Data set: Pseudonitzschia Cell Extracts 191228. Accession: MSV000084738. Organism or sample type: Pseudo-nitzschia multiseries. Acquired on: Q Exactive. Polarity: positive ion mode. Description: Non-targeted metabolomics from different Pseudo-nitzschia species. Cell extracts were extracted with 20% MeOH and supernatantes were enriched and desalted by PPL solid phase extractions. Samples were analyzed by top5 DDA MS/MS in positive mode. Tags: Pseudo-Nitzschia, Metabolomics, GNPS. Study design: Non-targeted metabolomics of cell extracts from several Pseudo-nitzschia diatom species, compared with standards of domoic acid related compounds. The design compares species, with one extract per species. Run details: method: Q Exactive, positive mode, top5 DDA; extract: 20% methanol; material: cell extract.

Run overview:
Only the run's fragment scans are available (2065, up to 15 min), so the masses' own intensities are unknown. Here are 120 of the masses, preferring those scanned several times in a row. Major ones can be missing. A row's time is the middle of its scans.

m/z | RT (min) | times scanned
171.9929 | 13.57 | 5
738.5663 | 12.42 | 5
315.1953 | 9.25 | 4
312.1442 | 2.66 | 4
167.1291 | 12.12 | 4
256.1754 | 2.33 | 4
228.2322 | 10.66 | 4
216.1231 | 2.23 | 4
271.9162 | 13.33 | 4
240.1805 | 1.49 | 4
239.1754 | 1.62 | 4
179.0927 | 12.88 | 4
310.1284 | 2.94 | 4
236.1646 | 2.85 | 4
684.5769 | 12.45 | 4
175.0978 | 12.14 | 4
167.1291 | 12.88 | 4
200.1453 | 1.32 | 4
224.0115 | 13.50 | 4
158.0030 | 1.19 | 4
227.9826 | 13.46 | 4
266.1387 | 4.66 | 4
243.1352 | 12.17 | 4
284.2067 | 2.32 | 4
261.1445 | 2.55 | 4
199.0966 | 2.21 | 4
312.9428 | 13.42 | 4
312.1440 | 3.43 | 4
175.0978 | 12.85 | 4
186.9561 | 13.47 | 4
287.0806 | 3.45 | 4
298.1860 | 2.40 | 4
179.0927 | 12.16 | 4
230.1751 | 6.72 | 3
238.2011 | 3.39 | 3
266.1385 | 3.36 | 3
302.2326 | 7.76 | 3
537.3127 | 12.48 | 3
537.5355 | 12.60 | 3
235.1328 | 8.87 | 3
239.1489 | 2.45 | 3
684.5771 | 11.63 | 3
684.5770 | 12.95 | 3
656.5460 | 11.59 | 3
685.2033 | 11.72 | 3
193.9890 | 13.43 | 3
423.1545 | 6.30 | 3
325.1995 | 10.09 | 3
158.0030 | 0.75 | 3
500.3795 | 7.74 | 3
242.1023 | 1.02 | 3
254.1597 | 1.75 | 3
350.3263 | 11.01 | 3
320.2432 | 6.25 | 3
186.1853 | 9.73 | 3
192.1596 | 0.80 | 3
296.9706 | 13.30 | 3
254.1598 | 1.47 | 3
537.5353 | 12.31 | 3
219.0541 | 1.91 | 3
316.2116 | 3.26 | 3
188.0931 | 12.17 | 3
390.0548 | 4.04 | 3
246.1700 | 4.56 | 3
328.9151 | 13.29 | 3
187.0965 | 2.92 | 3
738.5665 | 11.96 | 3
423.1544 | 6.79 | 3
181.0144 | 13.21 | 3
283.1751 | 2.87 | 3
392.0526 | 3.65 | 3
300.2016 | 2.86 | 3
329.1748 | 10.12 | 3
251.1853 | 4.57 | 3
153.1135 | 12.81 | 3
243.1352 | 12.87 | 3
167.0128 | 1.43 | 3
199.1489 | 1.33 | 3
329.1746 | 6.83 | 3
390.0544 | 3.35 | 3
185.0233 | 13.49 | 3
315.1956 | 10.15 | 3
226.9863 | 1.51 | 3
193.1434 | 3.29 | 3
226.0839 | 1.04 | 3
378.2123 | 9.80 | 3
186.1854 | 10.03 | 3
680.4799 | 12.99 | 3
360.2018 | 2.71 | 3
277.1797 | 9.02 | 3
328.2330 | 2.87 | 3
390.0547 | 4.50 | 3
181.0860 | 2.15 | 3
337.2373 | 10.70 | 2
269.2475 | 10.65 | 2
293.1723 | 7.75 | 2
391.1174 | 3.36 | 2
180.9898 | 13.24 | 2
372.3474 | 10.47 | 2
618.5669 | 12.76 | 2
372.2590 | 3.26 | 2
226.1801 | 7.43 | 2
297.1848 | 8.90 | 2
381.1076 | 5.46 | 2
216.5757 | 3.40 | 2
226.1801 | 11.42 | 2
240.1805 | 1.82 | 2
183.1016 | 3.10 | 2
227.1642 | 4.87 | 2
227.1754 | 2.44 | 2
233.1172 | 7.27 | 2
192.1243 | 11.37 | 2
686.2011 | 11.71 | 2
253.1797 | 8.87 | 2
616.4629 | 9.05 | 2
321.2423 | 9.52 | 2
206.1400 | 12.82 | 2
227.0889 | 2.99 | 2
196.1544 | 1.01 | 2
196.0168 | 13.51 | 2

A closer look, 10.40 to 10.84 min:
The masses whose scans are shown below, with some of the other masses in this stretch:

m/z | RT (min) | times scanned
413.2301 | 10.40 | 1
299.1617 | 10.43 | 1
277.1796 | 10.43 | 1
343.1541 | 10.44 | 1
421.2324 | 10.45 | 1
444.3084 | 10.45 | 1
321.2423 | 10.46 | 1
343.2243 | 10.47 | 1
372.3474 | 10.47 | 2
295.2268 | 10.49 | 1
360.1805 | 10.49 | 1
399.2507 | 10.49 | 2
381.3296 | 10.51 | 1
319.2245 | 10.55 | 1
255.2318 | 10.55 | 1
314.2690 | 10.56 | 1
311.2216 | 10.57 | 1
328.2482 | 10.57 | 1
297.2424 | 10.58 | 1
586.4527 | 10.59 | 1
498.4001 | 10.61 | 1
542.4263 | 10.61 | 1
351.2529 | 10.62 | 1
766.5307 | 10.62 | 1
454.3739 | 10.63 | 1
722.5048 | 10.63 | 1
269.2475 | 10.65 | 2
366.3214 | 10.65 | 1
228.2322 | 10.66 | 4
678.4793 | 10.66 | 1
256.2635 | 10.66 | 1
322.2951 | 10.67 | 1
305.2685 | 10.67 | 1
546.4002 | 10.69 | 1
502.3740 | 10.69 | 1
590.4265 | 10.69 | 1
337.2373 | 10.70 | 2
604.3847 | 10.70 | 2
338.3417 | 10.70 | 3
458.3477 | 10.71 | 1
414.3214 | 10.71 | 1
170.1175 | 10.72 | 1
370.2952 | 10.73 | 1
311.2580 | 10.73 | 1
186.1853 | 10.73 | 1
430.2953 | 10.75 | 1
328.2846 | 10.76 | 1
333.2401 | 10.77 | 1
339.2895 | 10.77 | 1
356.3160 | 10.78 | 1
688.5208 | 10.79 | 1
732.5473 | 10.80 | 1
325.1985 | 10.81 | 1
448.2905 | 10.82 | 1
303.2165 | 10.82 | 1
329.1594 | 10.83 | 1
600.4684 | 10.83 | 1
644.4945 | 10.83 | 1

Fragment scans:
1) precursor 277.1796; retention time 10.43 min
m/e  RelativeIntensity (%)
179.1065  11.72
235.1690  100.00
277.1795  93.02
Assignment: Ion C17H25O3+, likely [M+H]+ of C17H24O3; structure open.
Candidates for C17H24O3 [M+H]+, with the chance of each: (3,6-ditert-butyl-2-formylphenyl) acetate, CC(=O)Oc1c(C(C)(C)C)ccc(C(C)(C)C)c1C=O (0.09); (2,6-ditert-butyl-4-formylphenyl) acetate, CC(=O)Oc1c(C(C)(C)C)cc(C=O)cc1C(C)(C)C (0.04); CC(=O)OC=C1C=C(C(C)(C)C)C(=O)C(C(C)(C)C)=C1 (0.03); something else (0.84)
Peak formulas, by exact mass: m/z 179.1065 C11H15O2+ (loss of C6H10O); m/z 235.1690 C15H23O2+ (loss of C2H2O); m/z 277.1795 precursor

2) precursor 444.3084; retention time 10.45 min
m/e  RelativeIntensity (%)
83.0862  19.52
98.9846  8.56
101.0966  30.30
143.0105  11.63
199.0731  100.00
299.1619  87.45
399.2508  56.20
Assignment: Ion C20H47NO7P+, likely [M+NH4]+ of C20H43O7P; structure open.
Candidates for C20H43O7P [M+NH4]+, with the chance of each: CCCCCCOCCOP(=O)(OCCOCCCC)OCCOCCCC (in silico) (0.10); something else (0.90)
Peak formulas, by exact mass: m/z 83.0862 C6H11+; m/z 98.9846 H4O4P+; m/z 101.0966 C6H13O+; m/z 143.0105 C2H8O5P+; m/z 199.0731 C6H16O5P+; m/z 299.1619 C12H28O6P+; m/z 399.2508 C18H40O7P+ (loss of C2H7N)

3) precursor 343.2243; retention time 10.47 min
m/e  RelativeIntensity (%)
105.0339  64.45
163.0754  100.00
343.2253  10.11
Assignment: [M+Na]+ of C20H32O3; a weak lead is 12,15-Epoxy-13,14-dimethyloctadeca-12,14,16-trienoic acid, CC=Cc1oc(CCCCCCCCCCC(=O)O)c(C)c1C or something close to it. This ion alone may not settle the call.
Peak formulas, by exact mass: m/z 105.0339 C7H5O+; m/z 163.0754 C10H11O2+; m/z 343.2253 precursor

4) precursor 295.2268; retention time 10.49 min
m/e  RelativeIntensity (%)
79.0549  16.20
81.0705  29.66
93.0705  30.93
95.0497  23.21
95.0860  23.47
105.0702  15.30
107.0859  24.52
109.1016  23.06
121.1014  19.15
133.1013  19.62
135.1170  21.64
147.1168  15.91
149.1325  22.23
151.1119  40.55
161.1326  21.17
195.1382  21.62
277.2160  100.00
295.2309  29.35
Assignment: A weak lead: FA 18:3;O, C18H30O3, [M+H]+.
Peak formulas, by exact mass: m/z 79.0549 C6H7+; m/z 81.0705 C6H9+; m/z 93.0705 C7H9+; m/z 95.0497 C6H7O+; m/z 95.0860 C7H11+; m/z 105.0702 C8H9+; m/z 107.0859 C8H11+; m/z 109.1016 C8H13+; m/z 121.1014 C9H13+; m/z 133.1013 C10H13+; m/z 135.1170 C10H15+; m/z 147.1168 C11H15+; m/z 149.1325 C11H17+; m/z 151.1119 C10H15O+; m/z 161.1326 C12H17+; m/z 195.1382 C12H19O2+; m/z 277.2160 C18H29O2+ (loss of H2O); m/z 295.2309 precursor

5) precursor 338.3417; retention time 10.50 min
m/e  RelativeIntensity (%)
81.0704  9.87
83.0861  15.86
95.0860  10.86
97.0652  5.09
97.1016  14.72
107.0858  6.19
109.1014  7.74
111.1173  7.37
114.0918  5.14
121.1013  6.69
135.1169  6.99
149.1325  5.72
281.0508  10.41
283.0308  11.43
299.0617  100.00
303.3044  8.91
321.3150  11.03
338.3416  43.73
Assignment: Precursor loses NH3 to 321.3150. By mass alone: 135.1169 C10H15+, 121.1013 C9H13+, 114.0918 C6H12NO+, 111.1173 C8H15+, 109.1014 C8H13+, 107.0858 C8H11+, 97.1016 C7H13+, 97.0652 C6H9O+, 95.0860 C7H11+, 83.0861 C6H11+, 81.0704 C6H9+.

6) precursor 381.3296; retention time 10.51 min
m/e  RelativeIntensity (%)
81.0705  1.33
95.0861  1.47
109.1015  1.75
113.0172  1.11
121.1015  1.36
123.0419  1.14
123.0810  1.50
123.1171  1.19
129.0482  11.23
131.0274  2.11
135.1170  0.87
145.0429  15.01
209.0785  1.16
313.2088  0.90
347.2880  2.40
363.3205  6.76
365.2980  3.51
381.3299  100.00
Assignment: Precursor loses H2O to 363.3205. By mass alone: 135.1170 C10H15+, 123.1171 C9H15+, 123.0810 C8H11O+, 121.1015 C9H13+, 109.1015 C8H13+, 95.0861 C7H11+, 81.0705 C6H9+.

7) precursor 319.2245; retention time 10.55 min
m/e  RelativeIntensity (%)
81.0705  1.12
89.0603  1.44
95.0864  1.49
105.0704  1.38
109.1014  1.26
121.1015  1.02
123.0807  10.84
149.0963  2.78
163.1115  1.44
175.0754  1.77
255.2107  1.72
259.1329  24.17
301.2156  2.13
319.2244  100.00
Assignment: Composition C18H32NaO3+; not identified further. This ion alone may not settle the call.

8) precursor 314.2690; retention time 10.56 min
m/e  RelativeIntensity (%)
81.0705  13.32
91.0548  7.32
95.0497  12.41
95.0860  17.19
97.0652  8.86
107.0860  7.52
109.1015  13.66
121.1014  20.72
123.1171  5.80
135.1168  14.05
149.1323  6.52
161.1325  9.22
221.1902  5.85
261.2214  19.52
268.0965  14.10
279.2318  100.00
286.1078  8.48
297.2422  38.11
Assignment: Ion C18H36NO3+, likely [M+NH4]+ of C18H32O3; structure open.
Peak formulas, by exact mass: m/z 81.0705 C6H9+; m/z 91.0548 C7H7+; m/z 95.0497 C6H7O+; m/z 95.0860 C7H11+; m/z 97.0652 C6H9O+; m/z 107.0860 C8H11+; m/z 109.1015 C8H13+; m/z 121.1014 C9H13+; m/z 123.1171 C9H15+; m/z 135.1168 C10H15+; m/z 149.1323 C11H17+; m/z 161.1325 C12H17+; m/z 221.1902 C15H25O+; m/z 261.2214 C18H29O+ (loss of 2 H2O + NH3); m/z 279.2318 C18H31O2+ (loss of H2O + NH3)

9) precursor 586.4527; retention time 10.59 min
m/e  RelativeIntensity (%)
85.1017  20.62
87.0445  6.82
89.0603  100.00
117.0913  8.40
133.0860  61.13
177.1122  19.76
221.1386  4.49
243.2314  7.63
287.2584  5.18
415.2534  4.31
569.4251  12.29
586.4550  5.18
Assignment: [M+NH4]+ of C29H60O10; a weak lead is CCCCCCCCCCCOCCOCCOCCOCCOCCOCCOCCOCCOCCO or something close to it. Class: Organooxygen compounds.
Peak formulas, by exact mass: m/z 85.1017 C6H13+; m/z 87.0445 C4H7O2+; m/z 89.0603 C4H9O2+; m/z 117.0913 C6H13O2+; m/z 133.0860 C6H13O3+; m/z 177.1122 C8H17O4+; m/z 221.1386 C10H21O5+; m/z 287.2584 C17H35O3+; m/z 586.4550 precursor

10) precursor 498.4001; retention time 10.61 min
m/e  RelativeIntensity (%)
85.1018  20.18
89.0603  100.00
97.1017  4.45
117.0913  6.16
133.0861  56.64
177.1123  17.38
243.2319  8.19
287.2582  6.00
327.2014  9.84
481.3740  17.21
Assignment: [M+NH4]+ of C25H52O8; a weak lead is CCCCCCCCCCCOCCOCCOCCOCCOCCOCCOCCO or something close to it. Class: Organooxygen compounds.
Peak formulas, by exact mass: m/z 85.1018 C6H13+; m/z 89.0603 C4H9O2+; m/z 97.1017 C7H13+; m/z 117.0913 C6H13O2+; m/z 133.0861 C6H13O3+; m/z 177.1123 C8H17O4+; m/z 243.2319 C15H31O2+; m/z 327.2014 C14H31O8+; m/z 481.3740 C25H53O8+ (loss of NH3)

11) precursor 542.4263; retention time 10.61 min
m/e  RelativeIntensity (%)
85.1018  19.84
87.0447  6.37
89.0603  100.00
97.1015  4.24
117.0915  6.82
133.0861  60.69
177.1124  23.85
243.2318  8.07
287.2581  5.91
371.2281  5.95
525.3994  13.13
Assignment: [M+NH4]+ of C27H56O9; a weak lead is CCCCCCCCCCCOCCOCCOCCOCCOCCOCCOCCOCCO or something close to it. Class: Organooxygen compounds.
Peak formulas, by exact mass: m/z 85.1018 C6H13+; m/z 87.0447 C4H7O2+; m/z 89.0603 C4H9O2+; m/z 97.1015 C7H13+; m/z 117.0915 C6H13O2+; m/z 133.0861 C6H13O3+; m/z 177.1124 C8H17O4+; m/z 243.2318 C15H31O2+; m/z 287.2581 C17H35O3+; m/z 371.2281 C16H35O9+

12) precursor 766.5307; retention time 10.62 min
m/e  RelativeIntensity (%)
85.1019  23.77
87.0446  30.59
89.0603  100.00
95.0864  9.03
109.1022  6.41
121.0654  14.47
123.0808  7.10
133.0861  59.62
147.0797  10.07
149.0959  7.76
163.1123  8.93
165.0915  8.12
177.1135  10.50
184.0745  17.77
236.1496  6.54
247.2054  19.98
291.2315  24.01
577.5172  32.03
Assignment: [M+NH4]+ of C39H72O13; a weak lead is CCCCCCCCCc1ccc(OCCOCCOCCOCCOCCOCCOCCOCCOCCOCCOCCOCCO)cc1 or something close to it.
Candidates for C39H72O13 [M+NH4]+, with the chance of each: CCCCCCCCCc1ccc(OCCOCCOCCOCCOCCOCCOCCOCCOCCOCCOCCOCCO)cc1 (0.33); CCCCCCC(C)(C)c1ccc(OCCOCCOCCOCCOCCOCCOCCOCCOCCOCCOCCOCCO)cc1 (0.04); something else (0.63)
Peak formulas, by exact mass: m/z 85.1019 C6H13+; m/z 87.0446 C4H7O2+; m/z 89.0603 C4H9O2+; m/z 95.0864 C7H11+; m/z 109.1022 C8H13+; m/z 121.0654 C8H9O+; m/z 123.0808 C8H11O+; m/z 133.0861 C6H13O3+; m/z 149.0959 C10H13O+; m/z 163.1123 C11H15O+; m/z 165.0915 C10H13O2+; m/z 177.1135 C8H17O4+; m/z 236.1496 C10H22NO5+; m/z 247.2054 C17H27O+

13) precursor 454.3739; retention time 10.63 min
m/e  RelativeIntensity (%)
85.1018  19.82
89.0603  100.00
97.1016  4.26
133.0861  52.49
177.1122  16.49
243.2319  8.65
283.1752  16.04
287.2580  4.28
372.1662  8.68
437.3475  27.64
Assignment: [M+NH4]+ of C23H48O7; a weak lead is CCCCCCCCCCCOCCOCCOCCOCCOCCOCCO or something close to it. Class: Organooxygen compounds.
Peak formulas, by exact mass: m/z 85.1018 C6H13+; m/z 89.0603 C4H9O2+; m/z 97.1016 C7H13+; m/z 133.0861 C6H13O3+; m/z 177.1122 C8H17O4+; m/z 243.2319 C15H31O2+; m/z 283.1752 C12H27O7+; m/z 437.3475 C23H49O7+ (loss of NH3)

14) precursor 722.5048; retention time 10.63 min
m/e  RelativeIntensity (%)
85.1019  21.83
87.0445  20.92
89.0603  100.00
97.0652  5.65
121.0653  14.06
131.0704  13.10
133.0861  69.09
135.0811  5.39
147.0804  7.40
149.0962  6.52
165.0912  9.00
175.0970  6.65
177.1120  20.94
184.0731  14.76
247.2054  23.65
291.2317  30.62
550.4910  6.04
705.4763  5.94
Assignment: [M+NH4]+ of C37H68O12; a weak lead is CCCCCCCCCc1ccc(OCCOCCOCCOCCOCCOCCOCCOCCOCCOCCOCCO)cc1 or something close to it. Class: Phenol ethers.
Candidates for C37H68O12 [M+NH4]+, with the chance of each: CCCCCCCCCc1ccc(OCCOCCOCCOCCOCCOCCOCCOCCOCCOCCOCCO)cc1 (0.37); CCCCCCC(C)(C)c1ccc(OCCOCCOCCOCCOCCOCCOCCOCCOCCOCCOCCO)cc1 (0.11); CCC(C)CCC(CC)c1ccc(OCCOCCOCCOCCOCCOCCOCCOCCOCCOCCOCCO)cc1 (0.06); something else (0.46)
Peak formulas, by exact mass: m/z 85.1019 C6H13+; m/z 87.0445 C4H7O2+; m/z 89.0603 C4H9O2+; m/z 97.0652 C6H9O+; m/z 121.0653 C8H9O+; m/z 131.0704 C6H11O3+; m/z 133.0861 C6H13O3+; m/z 135.0811 C9H11O+; m/z 147.0804 C10H11O+; m/z 149.0962 C10H13O+; m/z 165.0912 C10H13O2+; m/z 175.0970 C8H15O4+; m/z 177.1120 C8H17O4+; m/z 247.2054 C17H27O+; m/z 291.2317 C19H31O2+

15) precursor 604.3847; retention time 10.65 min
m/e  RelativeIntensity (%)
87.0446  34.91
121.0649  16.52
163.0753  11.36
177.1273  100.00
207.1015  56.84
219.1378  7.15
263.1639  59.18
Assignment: [M+NH4]+ of C34H50O8, probably Cc1cc(CCC(=O)OCCOCCOCCOC(=O)CCc2cc(C)c(O)c(C(C)(C)C)c2)cc(C(C)(C)C)c1O. Class: Benzene and substituted derivatives.
Candidates for C34H50O8 [M+NH4]+, with the chance of each: Cc1cc(CCC(=O)OCCOCCOCCOC(=O)CCc2cc(C)c(O)c(C(C)(C)C)c2)cc(C(C)(C)C)c1O (0.85); something else (0.15)
Peak formulas, by exact mass: m/z 87.0446 C4H7O2+; m/z 121.0649 C8H9O+; m/z 163.0753 C10H11O2+; m/z 177.1273 C12H17O+ from *Cc1cc(C)c(O)c(C(C)(C)C)c1; m/z 207.1015 C12H15O3+; m/z 219.1378 C14H19O2+ from *C(=O)CCc1cc(C)c(O)c(C(C)(C)C)c1; m/z 263.1639 C16H23O3+ from *CCOC(=O)CCc1cc(C)c(O)c(C(C)(C)C)c1

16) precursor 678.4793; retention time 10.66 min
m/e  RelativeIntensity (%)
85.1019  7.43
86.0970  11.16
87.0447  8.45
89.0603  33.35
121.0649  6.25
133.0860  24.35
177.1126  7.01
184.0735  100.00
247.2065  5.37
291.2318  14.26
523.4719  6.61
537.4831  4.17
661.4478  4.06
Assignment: By mass alone: 133.0860 C6H13O3+, 121.0649 C8H9O+, 89.0603 C4H9O2+, 87.0447 C4H7O2+, 86.0970 C5H12N+, 85.1019 C6H13+.

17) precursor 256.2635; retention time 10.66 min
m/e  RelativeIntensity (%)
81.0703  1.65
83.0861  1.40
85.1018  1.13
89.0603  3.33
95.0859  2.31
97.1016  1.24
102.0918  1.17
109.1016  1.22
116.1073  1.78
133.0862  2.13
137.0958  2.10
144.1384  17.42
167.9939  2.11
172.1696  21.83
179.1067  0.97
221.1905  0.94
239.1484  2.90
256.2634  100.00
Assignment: Ion formula probably C16H34NO+. This spectrum alone may not be enough to confirm it.
Candidates for C16H33NO [M+H]+, with the chance of each: Palmitamide, CCCCCCCCCCCCCCCC(N)=O (0.19); N-ethyltetradecanamide, CCCCCCCCCCCCCC(=O)NCC (0.03); something else (0.78)
Peak formulas, by exact mass: m/z 81.0703 C6H9+; m/z 83.0861 C6H11+; m/z 85.1018 C6H13+; m/z 95.0859 C7H11+; m/z 97.1016 C7H13+; m/z 102.0918 C5H12NO+; m/z 109.1016 C8H13+; m/z 116.1073 C6H14NO+; m/z 144.1384 C8H18NO+; m/z 172.1696 C10H22NO+ (loss of C6H12); m/z 256.2634 precursor

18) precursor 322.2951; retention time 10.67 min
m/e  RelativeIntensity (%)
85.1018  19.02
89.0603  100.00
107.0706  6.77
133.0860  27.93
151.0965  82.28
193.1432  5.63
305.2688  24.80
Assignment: [M+NH4]+ of C17H36O4; a weak lead is 2-[2-(2-undecoxyethoxy)ethoxy]ethanol, CCCCCCCCCCCOCCOCCOCCO or something close to it.
Peak formulas, by exact mass: m/z 85.1018 C6H13+; m/z 107.0706 C4H11O3+; m/z 151.0965 C6H15O4+; m/z 193.1432 C9H21O4+; m/z 305.2688 C17H37O4+ (loss of NH3)

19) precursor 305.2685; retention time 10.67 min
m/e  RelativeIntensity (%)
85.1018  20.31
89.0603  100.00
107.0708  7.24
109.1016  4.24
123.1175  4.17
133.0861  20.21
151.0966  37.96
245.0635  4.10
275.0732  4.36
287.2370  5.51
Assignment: Appears at about the same time as scan 18, and the two masses fit one molecule, C17H36O4, as [M+NH4]+ there and [M+H]+ here. [M+H]+ of C17H36O4; a weak lead is 2-[2-(2-undecoxyethoxy)ethoxy]ethanol, CCCCCCCCCCCOCCOCCOCCO or something close to it.
Peak formulas, by exact mass: m/z 85.1018 C6H13+; m/z 107.0708 C4H11O3+; m/z 109.1016 C8H13+; m/z 123.1175 C9H15+; m/z 151.0966 C6H15O4+

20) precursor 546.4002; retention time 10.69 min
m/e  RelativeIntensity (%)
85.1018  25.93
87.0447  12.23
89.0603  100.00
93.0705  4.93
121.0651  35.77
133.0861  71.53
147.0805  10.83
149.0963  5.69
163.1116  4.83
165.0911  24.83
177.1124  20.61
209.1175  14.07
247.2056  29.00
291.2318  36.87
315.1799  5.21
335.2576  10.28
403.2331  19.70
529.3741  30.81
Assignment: [M+NH4]+ of C29H52O8; a weak lead is CCCCCCCCCc1ccc(OCCOCCOCCOCCOCCOCCOCCO)cc1 or something close to it. Class: Benzene and substituted derivatives.
Candidates for C29H52O8 [M+NH4]+, with the chance of each: CCCCCCCCCc1ccc(OCCOCCOCCOCCOCCOCCOCCO)cc1 (0.22); CCCCCCC(C)(C)c1ccc(OCCOCCOCCOCCOCCOCCOCCO)cc1 (0.18); something else (0.60)
Peak formulas, by exact mass: m/z 85.1018 C6H13+; m/z 87.0447 C4H7O2+; m/z 93.0705 C7H9+; m/z 121.0651 C8H9O+; m/z 147.0805 C10H11O+; m/z 149.0963 C10H13O+; m/z 163.1116 C11H15O+; m/z 165.0911 C10H13O2+; m/z 209.1175 C12H17O3+; m/z 247.2056 C17H27O+; m/z 291.2318 C19H31O2+; m/z 403.2331 C20H35O8+; m/z 529.3741 C29H53O8+ (loss of NH3)

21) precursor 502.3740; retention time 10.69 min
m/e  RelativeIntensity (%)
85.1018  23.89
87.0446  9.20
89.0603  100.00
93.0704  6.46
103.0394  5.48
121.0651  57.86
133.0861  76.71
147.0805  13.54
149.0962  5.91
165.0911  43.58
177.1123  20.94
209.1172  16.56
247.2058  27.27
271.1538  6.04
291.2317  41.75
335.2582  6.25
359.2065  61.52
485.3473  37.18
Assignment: Ion C27H52NO7+, likely [M+NH4]+ of C27H48O7; structure open. Class: Benzene and substituted derivatives.
Candidates for C27H48O7 [M+NH4]+, with the chance of each: CCCCCCC(C)(C)c1ccc(OCCOCCOCCOCCOCCOCCO)cc1 (0.21); CCCCCCCCCc1ccc(OCCOCCOCCOCCOCCOCCO)cc1 (0.14); something else (0.65)
Peak formulas, by exact mass: m/z 85.1018 C6H13+; m/z 87.0446 C4H7O2+; m/z 93.0704 C7H9+; m/z 103.0394 C4H7O3+; m/z 121.0651 C8H9O+; m/z 147.0805 C10H11O+; m/z 149.0962 C10H13O+; m/z 165.0911 C10H13O2+; m/z 209.1172 C12H17O3+; m/z 247.2058 C17H27O+; m/z 271.1538 C14H23O5+; m/z 359.2065 C18H31O7+; m/z 485.3473 C27H49O7+ (loss of NH3)

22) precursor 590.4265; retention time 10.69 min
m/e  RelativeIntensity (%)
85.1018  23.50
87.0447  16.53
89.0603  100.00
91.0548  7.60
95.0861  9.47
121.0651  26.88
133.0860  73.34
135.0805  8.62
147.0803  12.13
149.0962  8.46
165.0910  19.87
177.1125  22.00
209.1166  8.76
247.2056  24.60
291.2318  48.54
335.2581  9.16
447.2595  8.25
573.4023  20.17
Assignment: [M+NH4]+ of C31H56O9; a weak lead is CCCCCCCCCc1ccc(OCCOCCOCCOCCOCCOCCOCCOCCO)cc1 or something close to it.
Candidates for C31H56O9 [M+NH4]+, with the chance of each: CCCCCCCCCc1ccc(OCCOCCOCCOCCOCCOCCOCCOCCO)cc1 (0.30); CCCCCCC(C)(C)c1ccc(OCCOCCOCCOCCOCCOCCOCCOCCO)cc1 (0.20); something else (0.50)
Peak formulas, by exact mass: m/z 85.1018 C6H13+; m/z 87.0447 C4H7O2+; m/z 91.0548 C7H7+; m/z 95.0861 C7H11+; m/z 121.0651 C8H9O+; m/z 135.0805 C9H11O+; m/z 147.0803 C10H11O+; m/z 149.0962 C10H13O+; m/z 165.0910 C10H13O2+; m/z 247.2056 C17H27O+; m/z 291.2318 C19H31O2+; m/z 447.2595 C22H39O9+; m/z 573.4023 C31H57O9+ (loss of NH3)

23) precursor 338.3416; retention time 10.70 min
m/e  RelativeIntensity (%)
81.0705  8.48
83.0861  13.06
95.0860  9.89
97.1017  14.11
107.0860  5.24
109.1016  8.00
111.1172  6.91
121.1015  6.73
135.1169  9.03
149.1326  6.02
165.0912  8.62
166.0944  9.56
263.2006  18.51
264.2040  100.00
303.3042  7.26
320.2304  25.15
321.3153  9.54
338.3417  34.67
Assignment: Composition C22H44NO+; not identified further. Much of the strong signal is not assigned to this ion.

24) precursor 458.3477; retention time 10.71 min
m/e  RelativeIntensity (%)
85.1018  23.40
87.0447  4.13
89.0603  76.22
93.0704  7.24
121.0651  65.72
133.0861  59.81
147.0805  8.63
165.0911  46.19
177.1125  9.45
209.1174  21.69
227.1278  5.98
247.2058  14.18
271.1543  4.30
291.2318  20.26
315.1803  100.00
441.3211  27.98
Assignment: Ion C25H48NO6+, likely [M+NH4]+ of C25H44O6; structure open. Class: Benzene and substituted derivatives.
Candidates for C25H44O6 [M+NH4]+, with the chance of each: CCCCCCC(C)(C)c1ccc(OCCOCCOCCOCCOCCO)cc1 (0.28); CCCCCCCCCc1ccc(OCCOCCOCCOCCOCCO)cc1 (0.14); something else (0.58)
Peak formulas, by exact mass: m/z 85.1018 C6H13+; m/z 87.0447 C4H7O2+; m/z 93.0704 C7H9+; m/z 121.0651 C8H9O+; m/z 147.0805 C10H11O+; m/z 165.0911 C10H13O2+; m/z 209.1174 C12H17O3+; m/z 227.1278 C12H19O4+; m/z 247.2058 C17H27O+; m/z 271.1543 C14H23O5+; m/z 315.1803 C16H27O6+; m/z 441.3211 C25H45O6+ (loss of NH3)

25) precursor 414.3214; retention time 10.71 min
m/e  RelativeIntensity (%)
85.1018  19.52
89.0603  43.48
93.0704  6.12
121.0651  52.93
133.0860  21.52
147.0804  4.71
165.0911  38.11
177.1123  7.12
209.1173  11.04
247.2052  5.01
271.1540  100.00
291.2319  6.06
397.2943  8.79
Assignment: Ion C23H44NO5+, likely [M+NH4]+ of C23H40O5; structure open.
Peak formulas, by exact mass: m/z 85.1018 C6H13+; m/z 93.0704 C7H9+; m/z 121.0651 C8H9O+; m/z 147.0804 C10H11O+; m/z 165.0911 C10H13O2+; m/z 209.1173 C12H17O3+; m/z 271.1540 C14H23O5+

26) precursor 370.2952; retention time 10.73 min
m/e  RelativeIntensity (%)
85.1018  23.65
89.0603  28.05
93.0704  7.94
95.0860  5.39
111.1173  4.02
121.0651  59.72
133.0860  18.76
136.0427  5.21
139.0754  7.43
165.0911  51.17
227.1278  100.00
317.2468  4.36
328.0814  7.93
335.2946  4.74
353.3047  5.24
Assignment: Ion C21H40NO4+, likely [M+NH4]+ of C21H36O4; structure open. Class: Phenol ethers.
Candidates for C21H36O4 [M+NH4]+, with the chance of each: CCCCCCC(C)(C)c1ccc(OCCOCCOCCO)cc1 (0.29); something else (0.71)
Peak formulas, by exact mass: m/z 85.1018 C6H13+; m/z 93.0704 C7H9+; m/z 95.0860 C7H11+; m/z 111.1173 C8H15+; m/z 121.0651 C8H9O+; m/z 139.0754 C8H11O2+; m/z 165.0911 C10H13O2+; m/z 227.1278 C12H19O4+

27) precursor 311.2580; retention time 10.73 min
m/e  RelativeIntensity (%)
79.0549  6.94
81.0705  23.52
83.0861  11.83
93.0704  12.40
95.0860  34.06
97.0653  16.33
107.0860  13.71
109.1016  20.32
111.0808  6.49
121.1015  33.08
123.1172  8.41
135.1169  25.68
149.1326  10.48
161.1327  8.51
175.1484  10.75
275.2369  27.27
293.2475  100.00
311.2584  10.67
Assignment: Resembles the [M+H]+ spectrum of FA 20:2 (m/z 309.2788); the precursor differs by +O -CH2. So [M+H]+ of C19H34O3. Treat the relationship as a lead only.
Peak formulas, by exact mass: m/z 79.0549 C6H7+; m/z 81.0705 C6H9+; m/z 83.0861 C6H11+; m/z 93.0704 C7H9+; m/z 95.0860 C7H11+; m/z 97.0653 C6H9O+; m/z 107.0860 C8H11+; m/z 109.1016 C8H13+; m/z 111.0808 C7H11O+; m/z 121.1015 C9H13+; m/z 123.1172 C9H15+; m/z 135.1169 C10H15+; m/z 149.1326 C11H17+; m/z 161.1327 C12H17+; m/z 275.2369 C19H31O+ (loss of 2 H2O); m/z 293.2475 C19H33O2+ (loss of H2O); m/z 311.2584 precursor

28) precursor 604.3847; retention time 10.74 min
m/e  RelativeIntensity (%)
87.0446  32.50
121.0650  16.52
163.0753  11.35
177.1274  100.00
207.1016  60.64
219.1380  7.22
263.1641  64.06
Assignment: [M+NH4]+ of C34H50O8, probably Cc1cc(CCC(=O)OCCOCCOCCOC(=O)CCc2cc(C)c(O)c(C(C)(C)C)c2)cc(C(C)(C)C)c1O. Class: Benzene and substituted derivatives.
Candidates for C34H50O8 [M+NH4]+, with the chance of each: Cc1cc(CCC(=O)OCCOCCOCCOC(=O)CCc2cc(C)c(O)c(C(C)(C)C)c2)cc(C(C)(C)C)c1O (0.85); something else (0.15)
Peak formulas, by exact mass: m/z 87.0446 C4H7O2+; m/z 121.0650 C8H9O+; m/z 163.0753 C10H11O2+; m/z 177.1274 C12H17O+ from *Cc1cc(C)c(O)c(C(C)(C)C)c1; m/z 207.1016 C12H15O3+; m/z 219.1380 C14H19O2+ from *C(=O)CCc1cc(C)c(O)c(C(C)(C)C)c1; m/z 263.1641 C16H23O3+ from *CCOC(=O)CCc1cc(C)c(O)c(C(C)(C)C)c1

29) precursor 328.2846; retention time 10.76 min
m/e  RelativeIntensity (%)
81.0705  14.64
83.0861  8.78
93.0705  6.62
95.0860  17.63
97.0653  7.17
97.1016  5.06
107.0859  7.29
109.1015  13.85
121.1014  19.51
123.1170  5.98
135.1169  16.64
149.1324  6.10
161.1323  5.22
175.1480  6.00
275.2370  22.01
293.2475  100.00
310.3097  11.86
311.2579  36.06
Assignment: Elutes with scan 27, and the two masses fit one molecule, C19H34O3, as [M+H]+ there and [M+NH4]+ here. A weak lead: FA 19:2;O, C19H34O3, [M+NH4]+.
Peak formulas, by exact mass: m/z 81.0705 C6H9+; m/z 83.0861 C6H11+; m/z 93.0705 C7H9+; m/z 95.0860 C7H11+; m/z 97.0653 C6H9O+; m/z 97.1016 C7H13+; m/z 107.0859 C8H11+; m/z 109.1015 C8H13+; m/z 121.1014 C9H13+; m/z 123.1170 C9H15+; m/z 135.1169 C10H15+; m/z 149.1324 C11H17+; m/z 161.1323 C12H17+; m/z 175.1480 C13H19+; m/z 275.2370 C19H31O+ (loss of 2 H2O + NH3); m/z 293.2475 C19H33O2+ (loss of H2O + NH3)

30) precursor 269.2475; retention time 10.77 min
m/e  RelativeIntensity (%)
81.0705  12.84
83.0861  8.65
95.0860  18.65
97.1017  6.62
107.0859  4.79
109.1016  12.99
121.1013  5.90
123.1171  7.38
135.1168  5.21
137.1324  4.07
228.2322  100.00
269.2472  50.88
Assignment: Composition C17H33O2+; not identified further. Much of the strong signal is not assigned to this ion.

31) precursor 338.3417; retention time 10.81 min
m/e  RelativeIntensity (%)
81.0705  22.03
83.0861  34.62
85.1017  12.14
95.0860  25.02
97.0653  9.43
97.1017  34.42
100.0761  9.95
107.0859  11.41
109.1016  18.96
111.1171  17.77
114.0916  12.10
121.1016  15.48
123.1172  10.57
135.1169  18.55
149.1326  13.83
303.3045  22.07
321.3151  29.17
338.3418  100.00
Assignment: Ion C22H44NO+, likely [M+H]+ of C22H43NO; structure open. Class: Fatty Acyls.
Peak formulas, by exact mass: m/z 81.0705 C6H9+; m/z 83.0861 C6H11+; m/z 85.1017 C6H13+; m/z 95.0860 C7H11+; m/z 97.0653 C6H9O+; m/z 97.1017 C7H13+; m/z 100.0761 C5H10NO+; m/z 107.0859 C8H11+; m/z 109.1016 C8H13+; m/z 111.1171 C8H15+; m/z 114.0916 C6H12NO+; m/z 121.1016 C9H13+; m/z 123.1172 C9H15+; m/z 135.1169 C10H15+; m/z 149.1326 C11H17+; m/z 303.3045 C22H39+ (loss of H2O + NH3); m/z 338.3418 precursor

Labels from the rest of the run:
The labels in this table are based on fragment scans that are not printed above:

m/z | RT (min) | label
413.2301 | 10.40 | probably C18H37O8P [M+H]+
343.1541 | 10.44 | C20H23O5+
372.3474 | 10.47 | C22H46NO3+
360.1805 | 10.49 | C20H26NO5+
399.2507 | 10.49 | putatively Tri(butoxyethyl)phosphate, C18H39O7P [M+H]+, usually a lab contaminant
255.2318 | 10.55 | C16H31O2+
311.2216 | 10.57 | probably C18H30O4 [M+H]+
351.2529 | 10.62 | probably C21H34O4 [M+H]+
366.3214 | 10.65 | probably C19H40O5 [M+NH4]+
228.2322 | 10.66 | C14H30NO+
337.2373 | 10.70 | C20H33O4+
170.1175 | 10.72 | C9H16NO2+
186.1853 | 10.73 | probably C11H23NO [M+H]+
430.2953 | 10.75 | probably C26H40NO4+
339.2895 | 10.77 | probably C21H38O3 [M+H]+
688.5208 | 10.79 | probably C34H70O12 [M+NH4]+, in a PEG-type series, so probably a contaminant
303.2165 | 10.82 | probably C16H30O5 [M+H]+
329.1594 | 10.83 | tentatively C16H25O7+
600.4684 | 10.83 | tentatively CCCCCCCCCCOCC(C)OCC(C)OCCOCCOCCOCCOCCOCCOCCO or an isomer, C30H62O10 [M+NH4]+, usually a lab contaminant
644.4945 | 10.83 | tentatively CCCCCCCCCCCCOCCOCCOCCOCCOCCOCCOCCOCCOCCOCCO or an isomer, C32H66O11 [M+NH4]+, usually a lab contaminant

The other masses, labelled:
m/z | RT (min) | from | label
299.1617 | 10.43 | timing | probably [M+Na]+ of the molecule that gives 277.1796 (C17H24O3)
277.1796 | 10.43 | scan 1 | probably C17H24O3 [M+H]+
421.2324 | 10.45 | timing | probably [M+Na]+ of the molecule that gives 399.2507 (putatively Tri(butoxyethyl)phosphate), usually a lab contaminant
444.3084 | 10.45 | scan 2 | probably C20H43O7P [M+NH4]+
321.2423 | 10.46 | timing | probably [M+H]+ of the molecule that gives 343.2243 (C20H32O3)
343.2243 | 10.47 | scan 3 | tentatively 12,15-Epoxy-13,14-dimethyloctadeca-12,14,16-trienoic acid or an isomer, C20H32O3 [M+Na]+
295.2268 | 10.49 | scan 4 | tentatively FA 18:3;O, C18H30O3 [M+H]+
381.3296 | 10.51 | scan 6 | unknown
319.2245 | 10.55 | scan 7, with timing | probably [M+Na]+ of the molecule that gives 314.2690 (C18H32O3)
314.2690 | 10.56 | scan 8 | probably C18H32O3 [M+NH4]+
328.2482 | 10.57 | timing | probably [M+NH4]+ of the molecule that gives 311.2216 (C18H30O4)
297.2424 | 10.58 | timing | probably [M+H]+ of the molecule that gives 314.2690 (C18H32O3)
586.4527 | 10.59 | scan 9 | tentatively CCCCCCCCCCCOCCOCCOCCOCCOCCOCCOCCOCCOCCO or an isomer, C29H60O10 [M+NH4]+, usually a lab contaminant
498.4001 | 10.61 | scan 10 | tentatively CCCCCCCCCCCOCCOCCOCCOCCOCCOCCOCCO or an isomer, C25H52O8 [M+NH4]+, usually a lab contaminant
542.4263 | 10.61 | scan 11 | tentatively CCCCCCCCCCCOCCOCCOCCOCCOCCOCCOCCOCCO or an isomer, C27H56O9 [M+NH4]+, usually a lab contaminant
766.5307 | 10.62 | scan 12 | tentatively CCCCCCCCCc1ccc(OCCOCCOCCOCCOCCOCCOCCOCCOCCOCCOCCOCCO)cc1 or an isomer, C39H72O13 [M+NH4]+, usually a lab contaminant
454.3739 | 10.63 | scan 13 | tentatively CCCCCCCCCCCOCCOCCOCCOCCOCCOCCO or an isomer, C23H48O7 [M+NH4]+, usually a lab contaminant
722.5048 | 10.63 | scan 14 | tentatively CCCCCCCCCc1ccc(OCCOCCOCCOCCOCCOCCOCCOCCOCCOCCOCCO)cc1 or an isomer, C37H68O12 [M+NH4]+, usually a lab contaminant
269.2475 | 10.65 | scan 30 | probably C17H33O2+ (the spectrum may be mixed)
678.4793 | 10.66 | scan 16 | unknown
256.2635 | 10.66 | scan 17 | tentatively C16H34NO+
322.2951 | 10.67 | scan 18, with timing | probably [M+NH4]+ of the molecule that gives 305.2685 (tentatively 2-[2-(2-undecoxyethoxy)ethoxy]ethanol or an isomer), usually a lab contaminant
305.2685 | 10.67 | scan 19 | tentatively 2-[2-(2-undecoxyethoxy)ethoxy]ethanol or an isomer, C17H36O4 [M+H]+, usually a lab contaminant
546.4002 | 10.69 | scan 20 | tentatively CCCCCCCCCc1ccc(OCCOCCOCCOCCOCCOCCOCCO)cc1 or an isomer, C29H52O8 [M+NH4]+, usually a lab contaminant
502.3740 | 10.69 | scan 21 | probably C27H48O7 [M+NH4]+, in a PEG-type series, so probably a contaminant
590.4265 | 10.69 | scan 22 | tentatively CCCCCCCCCc1ccc(OCCOCCOCCOCCOCCOCCOCCOCCO)cc1 or an isomer, C31H56O9 [M+NH4]+, usually a lab contaminant
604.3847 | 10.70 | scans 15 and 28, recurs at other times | likely Cc1cc(CCC(=O)OCCOCCOCCOC(=O)CCc2cc(C)c(O)c(C(C)(C)C)c2)cc(C(C)(C)C)c1O, C34H50O8 [M+NH4]+, usually a lab contaminant (perhaps background, or a peak's tail)
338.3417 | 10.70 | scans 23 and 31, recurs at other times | probably C22H43NO [M+H]+ (perhaps background, or a peak's tail)
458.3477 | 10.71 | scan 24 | probably C25H44O6 [M+NH4]+, in a PEG-type series, so probably a contaminant
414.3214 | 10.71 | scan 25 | probably C23H40O5 [M+NH4]+, in a PEG-type series, so probably a contaminant
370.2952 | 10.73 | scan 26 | probably C21H36O4 [M+NH4]+, in a PEG-type series, so probably a contaminant
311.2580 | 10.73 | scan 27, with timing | probably [M+H]+ of the molecule that gives 328.2846 (tentatively FA 19:2;O)
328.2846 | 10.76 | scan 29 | tentatively FA 19:2;O, C19H34O3 [M+NH4]+
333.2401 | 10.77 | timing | probably [M+Na]+ of the molecule that gives 328.2846 (tentatively FA 19:2;O)
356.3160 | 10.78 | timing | probably [M+NH4]+ of the molecule that gives 339.2895 (C21H38O3)
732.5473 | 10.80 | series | probably an ethoxylated polymer, in a series 44.026 Da apart in neutral mass
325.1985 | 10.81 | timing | probably [M+Na]+ of the molecule that gives 303.2165 (C16H30O5)
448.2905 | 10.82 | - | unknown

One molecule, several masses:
- At 10.43 min, 2 masses probably come from one molecule, C17H24O3: 277.1796 [M+H]+ and 299.1617 [M+Na]+.
- At 10.47 min, 2 masses probably come from one molecule, tentatively 12,15-Epoxy-13,14-dimethyloctadeca-12,14,16-trienoic acid or an isomer (C20H32O3): 343.2243 [M+Na]+ and 321.2423 [M+H]+.
- At 10.49 min, 2 masses probably come from one molecule, putatively Tri(butoxyethyl)phosphate (C18H39O7P), usually a lab contaminant: 399.2507 [M+H]+ and 421.2324 [M+Na]+.
- At 10.56 min, 3 masses probably come from one molecule, C18H32O3: 314.2690 [M+NH4]+, 297.2424 [M+H]+ and 319.2245 [M+Na]+.
- At 10.57 min, 2 masses probably come from one molecule, C18H30O4: 311.2216 [M+H]+ and 328.2482 [M+NH4]+.
- At 10.67 min, 2 masses probably come from one molecule, tentatively 2-[2-(2-undecoxyethoxy)ethoxy]ethanol or an isomer (C17H36O4), usually a lab contaminant: 305.2685 [M+H]+ and 322.2951 [M+NH4]+.
- At 10.76 min, 3 masses probably come from one molecule, tentatively FA 19:2;O (C19H34O3): 328.2846 [M+NH4]+, 311.2580 [M+H]+ and 333.2401 [M+Na]+.
- At 10.77 min, 2 masses probably come from one molecule, C21H38O3: 339.2895 [M+H]+ and 356.3160 [M+NH4]+.
- At 10.82 min, 2 masses probably come from one molecule, C16H30O5: 303.2165 [M+H]+ and 325.1985 [M+Na]+.